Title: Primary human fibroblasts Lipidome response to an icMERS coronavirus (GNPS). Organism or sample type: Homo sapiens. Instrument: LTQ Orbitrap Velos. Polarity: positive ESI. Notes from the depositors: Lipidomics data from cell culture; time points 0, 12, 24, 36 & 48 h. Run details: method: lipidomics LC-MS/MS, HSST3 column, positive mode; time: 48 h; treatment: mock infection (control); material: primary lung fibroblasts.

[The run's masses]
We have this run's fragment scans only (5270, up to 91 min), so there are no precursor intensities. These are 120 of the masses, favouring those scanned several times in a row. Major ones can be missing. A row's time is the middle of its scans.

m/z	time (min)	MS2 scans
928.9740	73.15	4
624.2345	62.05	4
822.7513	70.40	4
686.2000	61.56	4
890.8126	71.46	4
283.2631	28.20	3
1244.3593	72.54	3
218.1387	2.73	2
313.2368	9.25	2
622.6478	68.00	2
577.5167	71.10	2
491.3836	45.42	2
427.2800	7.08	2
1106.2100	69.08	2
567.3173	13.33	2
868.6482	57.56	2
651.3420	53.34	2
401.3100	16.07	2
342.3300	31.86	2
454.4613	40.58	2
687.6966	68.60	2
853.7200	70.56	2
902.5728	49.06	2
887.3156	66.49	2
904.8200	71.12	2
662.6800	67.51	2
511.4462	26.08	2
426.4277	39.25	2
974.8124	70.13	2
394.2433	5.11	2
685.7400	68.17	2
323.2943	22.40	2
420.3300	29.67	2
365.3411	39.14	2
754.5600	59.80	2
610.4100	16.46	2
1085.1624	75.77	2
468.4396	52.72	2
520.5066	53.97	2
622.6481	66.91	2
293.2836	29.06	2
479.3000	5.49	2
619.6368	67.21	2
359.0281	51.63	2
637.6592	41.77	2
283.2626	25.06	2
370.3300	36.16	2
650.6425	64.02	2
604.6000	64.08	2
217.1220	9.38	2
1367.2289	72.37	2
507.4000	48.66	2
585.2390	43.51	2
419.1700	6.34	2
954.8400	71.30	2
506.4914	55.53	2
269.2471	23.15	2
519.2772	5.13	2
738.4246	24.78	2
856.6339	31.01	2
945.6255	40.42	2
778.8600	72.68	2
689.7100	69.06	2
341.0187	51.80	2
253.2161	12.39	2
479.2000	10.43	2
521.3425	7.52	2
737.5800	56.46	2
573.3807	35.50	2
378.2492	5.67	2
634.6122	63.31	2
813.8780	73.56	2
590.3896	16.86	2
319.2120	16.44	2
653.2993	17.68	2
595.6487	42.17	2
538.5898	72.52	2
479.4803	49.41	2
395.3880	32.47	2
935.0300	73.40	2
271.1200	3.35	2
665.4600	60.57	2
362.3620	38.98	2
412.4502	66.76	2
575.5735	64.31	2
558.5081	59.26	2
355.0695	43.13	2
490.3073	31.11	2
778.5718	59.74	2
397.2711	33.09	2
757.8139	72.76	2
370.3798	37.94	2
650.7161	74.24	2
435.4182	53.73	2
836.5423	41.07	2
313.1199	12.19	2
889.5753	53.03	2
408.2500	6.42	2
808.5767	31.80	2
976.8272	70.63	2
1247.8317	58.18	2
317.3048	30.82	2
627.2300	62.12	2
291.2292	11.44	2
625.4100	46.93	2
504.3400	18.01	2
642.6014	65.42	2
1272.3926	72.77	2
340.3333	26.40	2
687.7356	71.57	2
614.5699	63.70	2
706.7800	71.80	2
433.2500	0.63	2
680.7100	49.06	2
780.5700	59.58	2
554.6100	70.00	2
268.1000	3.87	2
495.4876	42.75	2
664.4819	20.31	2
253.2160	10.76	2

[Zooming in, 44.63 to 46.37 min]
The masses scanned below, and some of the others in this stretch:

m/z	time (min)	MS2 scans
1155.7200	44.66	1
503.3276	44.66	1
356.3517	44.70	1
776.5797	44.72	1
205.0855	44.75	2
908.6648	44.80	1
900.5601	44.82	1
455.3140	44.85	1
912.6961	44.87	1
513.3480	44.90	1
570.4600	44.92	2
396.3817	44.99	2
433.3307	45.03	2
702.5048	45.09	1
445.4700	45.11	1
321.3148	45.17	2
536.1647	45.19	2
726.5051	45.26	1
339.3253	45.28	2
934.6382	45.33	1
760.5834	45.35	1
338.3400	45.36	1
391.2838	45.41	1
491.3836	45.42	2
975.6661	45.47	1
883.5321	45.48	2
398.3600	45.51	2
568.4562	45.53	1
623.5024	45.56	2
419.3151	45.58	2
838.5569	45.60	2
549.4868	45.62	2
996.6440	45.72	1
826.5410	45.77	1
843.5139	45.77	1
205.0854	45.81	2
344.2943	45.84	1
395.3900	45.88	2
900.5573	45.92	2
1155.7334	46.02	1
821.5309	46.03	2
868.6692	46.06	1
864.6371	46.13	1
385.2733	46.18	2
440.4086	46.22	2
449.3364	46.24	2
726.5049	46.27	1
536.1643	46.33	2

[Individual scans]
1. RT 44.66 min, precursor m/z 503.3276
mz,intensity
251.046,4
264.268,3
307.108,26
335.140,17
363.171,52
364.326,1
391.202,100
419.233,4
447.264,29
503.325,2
[M+H]+ of C30H47O4P; a weak lead is bis(2,4-ditert-butylphenyl) ethyl phosphate, CCOP(=O)(Oc1ccc(C(C)(C)C)cc1C(C)(C)C)Oc1ccc(C(C)(C)C)cc1C(C)(C)C or something close to it. Likely class: Organic phosphoric acids and derivatives.
Structure candidates for C30H47O4P [M+H]+, most likely first:
  bis(2,4-ditert-butylphenyl) ethyl phosphate, CCOP(=O)(Oc1ccc(C(C)(C)C)cc1C(C)(C)C)Oc1ccc(C(C)(C)C)cc1C(C)(C)C, p=39%
  none of these, p=61%
Peak formulas, by exact mass:
  m/z 251.046 C12H12O4P+
  m/z 307.108 C16H20O4P+
  m/z 335.140 C18H24O4P+
  m/z 363.171 C20H28O4P+
  m/z 391.202 C22H32O4P+
  m/z 447.264 C26H40O4P+ loss of C4H8
  m/z 503.325 C30H48O4P+ precursor

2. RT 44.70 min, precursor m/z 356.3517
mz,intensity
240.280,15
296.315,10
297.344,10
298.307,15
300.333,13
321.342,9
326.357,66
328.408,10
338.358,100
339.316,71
Ion formula C22H46NO2+; adduct and structure open.

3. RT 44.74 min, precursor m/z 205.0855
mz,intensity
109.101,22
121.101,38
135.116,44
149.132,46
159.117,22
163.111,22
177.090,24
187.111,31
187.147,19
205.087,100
Ion formula C12H13O3+; adduct and structure open.

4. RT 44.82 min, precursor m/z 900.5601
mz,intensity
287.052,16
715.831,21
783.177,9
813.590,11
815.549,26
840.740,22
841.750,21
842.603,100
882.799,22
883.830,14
Ion formula probably C47H83NO13P+. Another ion of the same compound would help confirm this. Much of the strong signal is not assigned to this ion.

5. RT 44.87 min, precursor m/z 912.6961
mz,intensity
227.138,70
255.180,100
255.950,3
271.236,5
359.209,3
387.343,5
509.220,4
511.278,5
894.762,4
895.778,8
Ion formula probably C48H98NO14+. A better scan would help confirm this. Much of the strong signal is not assigned to this ion.

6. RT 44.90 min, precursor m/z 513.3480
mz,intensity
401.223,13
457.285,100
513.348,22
Ion formula probably C32H50O3P+.
Structure candidates for C32H49O3P [M+H]+, most likely first:
  CC(C)COp1oc2c(C(C)(C)C)cc(C(C)(C)C)cc2c2cc(C(C)(C)C)cc(C(C)(C)C)c2o1, p=12%
  CCCCOp1oc2c(C(C)(C)C)cc(C(C)(C)C)cc2c2cc(C(C)(C)C)cc(C(C)(C)C)c2o1 (in silico), p=8%
  CC(C)COp1oc2c(CC(C)C)cc(CC(C)C)cc2c2cc(CC(C)C)cc(CC(C)C)c2o1, p=4%
  none of these, p=76%
Peak formulas, by exact mass:
  m/z 401.223 C24H34O3P+
  m/z 457.285 C28H42O3P+ loss of C4H8
  m/z 513.348 C32H50O3P+ precursor

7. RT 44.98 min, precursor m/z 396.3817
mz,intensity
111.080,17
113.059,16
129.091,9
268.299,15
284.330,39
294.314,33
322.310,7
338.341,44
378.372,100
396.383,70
Level 4: C25H49NO2 | [M+H]+.
Peak formulas, by exact mass:
  m/z 111.080 C7H11O+
  m/z 113.059 C6H9O2+
  m/z 129.091 C7H13O2+
  m/z 268.299 C18H38N+
  m/z 284.330 C19H42N+
  m/z 294.314 C20H40N+
  m/z 322.310 C21H40NO+ loss of C4H10O
  m/z 338.341 C22H44NO+ loss of C3H6O
  m/z 378.372 C25H48NO+ loss of H2O
  m/z 396.383 C25H50NO2+ precursor

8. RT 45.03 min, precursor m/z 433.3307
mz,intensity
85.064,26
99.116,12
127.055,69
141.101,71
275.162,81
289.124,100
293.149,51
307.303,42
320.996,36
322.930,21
Ion formula probably C27H45O4+. Much of the strong signal is not assigned to this ion.

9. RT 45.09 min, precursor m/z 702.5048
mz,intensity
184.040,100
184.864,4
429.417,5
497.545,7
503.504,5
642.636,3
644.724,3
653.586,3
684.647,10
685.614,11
Ion formula probably C38H73NO8P+.

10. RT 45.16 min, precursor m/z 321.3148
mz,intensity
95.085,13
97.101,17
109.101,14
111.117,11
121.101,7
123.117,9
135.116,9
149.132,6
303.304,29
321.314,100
Ion formula C22H41O+; adduct and structure open.
Peak formulas, by exact mass:
  m/z 95.085 C7H11+
  m/z 97.101 C7H13+
  m/z 109.101 C8H13+
  m/z 111.117 C8H15+
  m/z 121.101 C9H13+
  m/z 123.117 C9H15+
  m/z 135.116 C10H15+
  m/z 149.132 C11H17+
  m/z 303.304 C22H39+ loss of H2O
  m/z 321.314 C22H41O+ precursor

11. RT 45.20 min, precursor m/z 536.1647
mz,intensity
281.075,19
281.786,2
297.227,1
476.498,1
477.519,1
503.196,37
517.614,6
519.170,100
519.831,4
Likely siloxane background ion. A better scan would help confirm this.

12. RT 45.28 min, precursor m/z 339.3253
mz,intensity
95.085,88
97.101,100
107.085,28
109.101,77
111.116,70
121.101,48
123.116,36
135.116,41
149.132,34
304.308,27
Ion formula C22H43O2+; adduct and structure open.
Peak formulas, by exact mass:
  m/z 95.085 C7H11+
  m/z 97.101 C7H13+
  m/z 107.085 C8H11+
  m/z 109.101 C8H13+
  m/z 111.116 C8H15+
  m/z 121.101 C9H13+
  m/z 123.116 C9H15+
  m/z 135.116 C10H15+
  m/z 149.132 C11H17+

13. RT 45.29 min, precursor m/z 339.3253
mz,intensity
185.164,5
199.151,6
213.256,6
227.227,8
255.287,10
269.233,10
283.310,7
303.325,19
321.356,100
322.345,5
Ion formula probably C22H43O2+. Much of the strong signal is not assigned to this ion.

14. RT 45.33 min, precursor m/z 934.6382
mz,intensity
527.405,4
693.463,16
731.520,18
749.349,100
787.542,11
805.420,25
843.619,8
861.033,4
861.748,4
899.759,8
Ion formula probably C56H88NO10+. A better scan would help confirm this. Much of the strong signal is not assigned to this ion.

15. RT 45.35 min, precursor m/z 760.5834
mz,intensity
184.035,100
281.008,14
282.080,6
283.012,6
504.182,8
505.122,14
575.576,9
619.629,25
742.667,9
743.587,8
Ion formula C42H83NO8P+; adduct and structure open.
Peak formulas, by exact mass:
  m/z 184.035 C4H11NO5P+
  m/z 575.576 C39H75O2+

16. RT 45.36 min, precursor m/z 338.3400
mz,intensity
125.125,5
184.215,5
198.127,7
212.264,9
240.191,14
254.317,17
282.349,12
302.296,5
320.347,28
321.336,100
Ion formula probably C22H44NO+.

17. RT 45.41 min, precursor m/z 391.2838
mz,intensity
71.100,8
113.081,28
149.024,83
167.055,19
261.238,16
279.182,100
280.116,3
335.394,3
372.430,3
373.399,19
Ion formula probably C24H39O4+. Much of the strong signal is not assigned to this ion.

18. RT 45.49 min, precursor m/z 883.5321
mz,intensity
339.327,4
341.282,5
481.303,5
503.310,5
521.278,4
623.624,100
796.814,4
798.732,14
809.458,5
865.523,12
Ion formula probably C47H80O13P+. A better scan would help confirm this. Much of the strong signal is not assigned to this ion.

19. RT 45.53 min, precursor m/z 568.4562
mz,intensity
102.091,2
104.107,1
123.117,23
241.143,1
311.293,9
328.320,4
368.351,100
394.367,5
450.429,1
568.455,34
Likely formula C33H61NO6 ([M+H]+, ion C33H62NO6+).
Structure candidates for C33H61NO6 [M+H]+, most likely first:
  CCCCCCCCCCCCCCCCCC(=O)OCCN1C(C)(C)CC(OC(=O)CCC(=O)O)CC1(C)C (in silico), p=21%
  none of these, p=79%
Peak formulas, by exact mass:
  m/z 123.117 C9H15+
  m/z 311.293 C20H39O2+
  m/z 328.320 C20H42NO2+
  m/z 368.351 C23H46NO2+
  m/z 394.367 C25H48NO2+
  m/z 568.455 C33H62NO6+ precursor

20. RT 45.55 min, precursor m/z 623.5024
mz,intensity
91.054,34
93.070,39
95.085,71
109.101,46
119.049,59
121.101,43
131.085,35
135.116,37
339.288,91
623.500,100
Likely formula C41H68O5 ([M+H-H2O]+, ion C41H67O4+).
Peak formulas, by exact mass:
  m/z 91.054 C7H7+
  m/z 93.070 C7H9+
  m/z 95.085 C7H11+
  m/z 109.101 C8H13+
  m/z 119.049 C8H7O+
  m/z 121.101 C9H13+
  m/z 131.085 C10H11+
  m/z 135.116 C10H15+
  m/z 339.288 C21H39O3+
  m/z 623.500 C41H67O4+ precursor

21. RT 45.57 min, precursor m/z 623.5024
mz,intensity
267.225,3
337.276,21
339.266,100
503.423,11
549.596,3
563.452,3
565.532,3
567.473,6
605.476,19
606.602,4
Ion formula probably C41H67O4+.
Peak formulas, by exact mass:
  m/z 339.266 C24H35O+
  m/z 503.423 C36H55O+
  m/z 567.473 C38H63O3+ loss of C3H4O

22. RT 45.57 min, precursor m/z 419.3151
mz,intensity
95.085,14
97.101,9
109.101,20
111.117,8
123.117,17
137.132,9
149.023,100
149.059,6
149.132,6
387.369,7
Likely formula C26H42O4 ([M+H]+, ion C26H43O4+). Likely class: Benzene and substituted derivatives.
Structure candidates for C26H42O4 [M+H]+, most likely first:
  Diisononyl phthalate, CC(C)CCCCCCOC(=O)c1ccccc1C(=O)OCCCCCCC(C)C, p=24%
  2-(16-methylheptadecoxycarbonyl)benzoic acid, CC(C)CCCCCCCCCCCCCCCOC(=O)c1ccccc1C(=O)O, p=7%
  2-octadecoxycarbonylbenzoic acid, CCCCCCCCCCCCCCCCCCOC(=O)c1ccccc1C(=O)O, p=6%
  Octyl decyl phthalate, CCCCCCCCCCOC(=O)c1ccccc1C(=O)OCCCCCCCC, p=4%
  bis(2,3-dimethylheptan-2-yl) benzene-1,2-dicarboxylate, CCCCC(C)C(C)(C)OC(=O)c1ccccc1C(=O)OC(C)(C)C(C)CCCC, p=3%
  none of these, p=56%
Peak formulas, by exact mass:
  m/z 95.085 C7H11+
  m/z 97.101 C7H13+
  m/z 109.101 C8H13+
  m/z 111.117 C8H15+
  m/z 123.117 C9H15+
  m/z 137.132 C10H17+
  m/z 149.023 C8H5O3+
  m/z 149.059 C9H9O2+
  m/z 149.132 C11H17+

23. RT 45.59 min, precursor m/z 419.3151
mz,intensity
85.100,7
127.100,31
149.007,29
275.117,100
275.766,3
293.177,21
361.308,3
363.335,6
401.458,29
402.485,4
Ion formula C26H43O4+; adduct and structure open. A better scan would help confirm this. Much of the strong signal is not assigned to this ion.

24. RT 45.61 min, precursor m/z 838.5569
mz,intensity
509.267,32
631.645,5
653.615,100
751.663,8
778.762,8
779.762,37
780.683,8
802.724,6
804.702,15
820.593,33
Ion formula probably C46H81NO10P+.

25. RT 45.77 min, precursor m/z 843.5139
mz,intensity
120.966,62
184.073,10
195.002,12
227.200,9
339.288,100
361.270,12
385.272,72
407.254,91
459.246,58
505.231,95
Likely formula C46H77O10P ([M+Na]+, ion C46H77NaO10P+). Likely class: Glycerophospholipids.
Peak formulas, by exact mass:
  m/z 195.002 C3H9NaO6P+
  m/z 227.200 C14H27O2+

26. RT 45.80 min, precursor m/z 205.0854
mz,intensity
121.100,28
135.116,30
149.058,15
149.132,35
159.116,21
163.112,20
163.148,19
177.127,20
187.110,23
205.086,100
Ion formula C12H13O3+; adduct and structure open. A better scan would help confirm this.

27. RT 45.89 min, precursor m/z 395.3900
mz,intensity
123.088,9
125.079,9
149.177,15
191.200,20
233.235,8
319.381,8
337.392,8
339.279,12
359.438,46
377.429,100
Ion formula C26H51O2+; adduct and structure open. A better scan would help confirm this. Much of the strong signal is not assigned to this ion.

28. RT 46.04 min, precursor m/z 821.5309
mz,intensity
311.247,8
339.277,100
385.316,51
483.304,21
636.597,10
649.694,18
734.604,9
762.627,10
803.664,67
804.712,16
Ion formula C46H78O10P+; adduct and structure open. A better scan would help confirm this. Much of the strong signal is not assigned to this ion.

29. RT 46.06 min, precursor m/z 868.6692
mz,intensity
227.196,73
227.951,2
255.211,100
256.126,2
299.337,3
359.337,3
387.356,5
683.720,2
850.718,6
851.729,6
Likely formula C46H90O13 ([M+NH4]+, ion C46H94NO13+). A better scan would help confirm this.
Structure candidates for C46H90O13 [M+NH4]+, most likely first:
  CCCCCCCCCCCCCC(=O)OCCOCCOCCOCCOCCOCCOCCOCCOCCOCCOC(=O)CCCCCCCCCCC (in silico), p=18%
  none of these, p=82%
Peak formulas, by exact mass:
  m/z 255.211 C19H27+

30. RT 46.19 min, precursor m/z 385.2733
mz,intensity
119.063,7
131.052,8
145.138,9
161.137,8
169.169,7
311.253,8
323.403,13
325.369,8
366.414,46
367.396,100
Ion formula C25H37O3+; adduct and structure open. A better scan would help confirm this.

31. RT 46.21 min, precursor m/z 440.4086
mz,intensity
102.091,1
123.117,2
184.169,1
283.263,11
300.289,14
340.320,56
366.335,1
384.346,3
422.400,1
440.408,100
Likely formula C27H53NO3 ([M+H]+, ion C27H54NO3+).
Structure candidates for C27H53NO3 [M+H]+, most likely first:
  CCCCCCCCCCCCCCCC(=O)OCCN1C(C)(C)CC(O)CC1(C)C (in silico), p=20%
  none of these, p=80%
Peak formulas, by exact mass:
  m/z 283.263 C18H35O2+
  m/z 300.289 C18H38NO2+
  m/z 340.320 C21H42NO2+
  m/z 384.346 C23H46NO3+ loss of C4H8
  m/z 440.408 C27H54NO3+ precursor

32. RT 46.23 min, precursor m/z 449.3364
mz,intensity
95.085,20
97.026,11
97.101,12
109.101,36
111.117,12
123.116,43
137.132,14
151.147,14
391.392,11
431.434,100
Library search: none. Formula: undetermined. Low-mass fragments fit 151.147 C11H19+, 137.132 C10H17+, 123.116 C9H15+, 111.117 C8H15+, 109.101 C8H13+, 97.101 C7H13+, 95.085 C7H11+.

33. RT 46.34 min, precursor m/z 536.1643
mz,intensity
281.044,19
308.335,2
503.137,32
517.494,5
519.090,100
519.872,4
Likely siloxane background ion. A better scan would help confirm this.

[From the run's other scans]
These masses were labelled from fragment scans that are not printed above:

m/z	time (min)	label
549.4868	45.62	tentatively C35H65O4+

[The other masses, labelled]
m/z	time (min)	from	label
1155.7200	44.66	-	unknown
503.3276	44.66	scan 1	tentatively bis(2,4-ditert-butylphenyl) ethyl phosphate or an isomer, C30H47O4P [M+H]+, usually a lab contaminant
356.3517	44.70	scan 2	probably C22H46NO2+
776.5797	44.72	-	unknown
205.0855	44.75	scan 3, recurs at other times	probably C12H13O3+ (perhaps background, or a peak's tail)
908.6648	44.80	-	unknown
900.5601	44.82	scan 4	tentatively C47H83NO13P+ (the spectrum may be mixed)
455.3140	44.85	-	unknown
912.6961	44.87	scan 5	tentatively C48H98NO14+ (the spectrum may be mixed)
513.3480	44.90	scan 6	tentatively C32H50O3P+
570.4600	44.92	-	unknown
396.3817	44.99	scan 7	probably C25H49NO2 [M+H]+
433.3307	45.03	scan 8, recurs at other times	tentatively C27H45O4+ (the spectrum may be mixed) (perhaps background, or a peak's tail)
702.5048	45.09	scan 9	tentatively C38H73NO8P+
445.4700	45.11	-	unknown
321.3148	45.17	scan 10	C22H41O+
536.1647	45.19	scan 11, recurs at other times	probably a siloxane background ion (perhaps background, or a peak's tail)
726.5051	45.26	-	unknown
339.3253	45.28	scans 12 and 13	C22H43O2+
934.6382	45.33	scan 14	tentatively C56H88NO10+ (the spectrum may be mixed)
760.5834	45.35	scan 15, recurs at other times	C42H83NO8P+ (perhaps background, or a peak's tail)
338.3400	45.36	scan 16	tentatively C22H44NO+
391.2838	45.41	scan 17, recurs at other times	tentatively C24H39O4+ (the spectrum may be mixed) (perhaps background, or a peak's tail)
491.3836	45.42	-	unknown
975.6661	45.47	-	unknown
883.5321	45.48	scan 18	tentatively C47H80O13P+ (the spectrum may be mixed)
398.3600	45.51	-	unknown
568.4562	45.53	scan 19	probably C33H61NO6 [M+H]+
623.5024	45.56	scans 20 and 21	probably C41H68O5 [M+H-H2O]+
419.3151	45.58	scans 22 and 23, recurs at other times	probably C26H42O4 [M+H]+ (perhaps background, or a peak's tail)
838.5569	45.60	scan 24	tentatively C46H81NO10P+
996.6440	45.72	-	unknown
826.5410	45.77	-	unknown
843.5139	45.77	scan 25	probably C46H77O10P [M+Na]+
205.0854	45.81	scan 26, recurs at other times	probably C12H13O3+ (perhaps background, or a peak's tail)
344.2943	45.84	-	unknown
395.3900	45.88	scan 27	probably C26H51O2+ (the spectrum may be mixed)
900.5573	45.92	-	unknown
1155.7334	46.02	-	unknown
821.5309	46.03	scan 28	probably C46H78O10P+ (the spectrum may be mixed)
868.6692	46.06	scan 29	probably C46H90O13 [M+NH4]+
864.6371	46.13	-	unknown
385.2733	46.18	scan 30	probably C25H37O3+
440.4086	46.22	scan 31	probably C27H53NO3 [M+H]+
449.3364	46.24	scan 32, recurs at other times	unknown (perhaps background, or a peak's tail)
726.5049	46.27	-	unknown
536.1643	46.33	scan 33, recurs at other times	probably a siloxane background ion (perhaps background, or a peak's tail)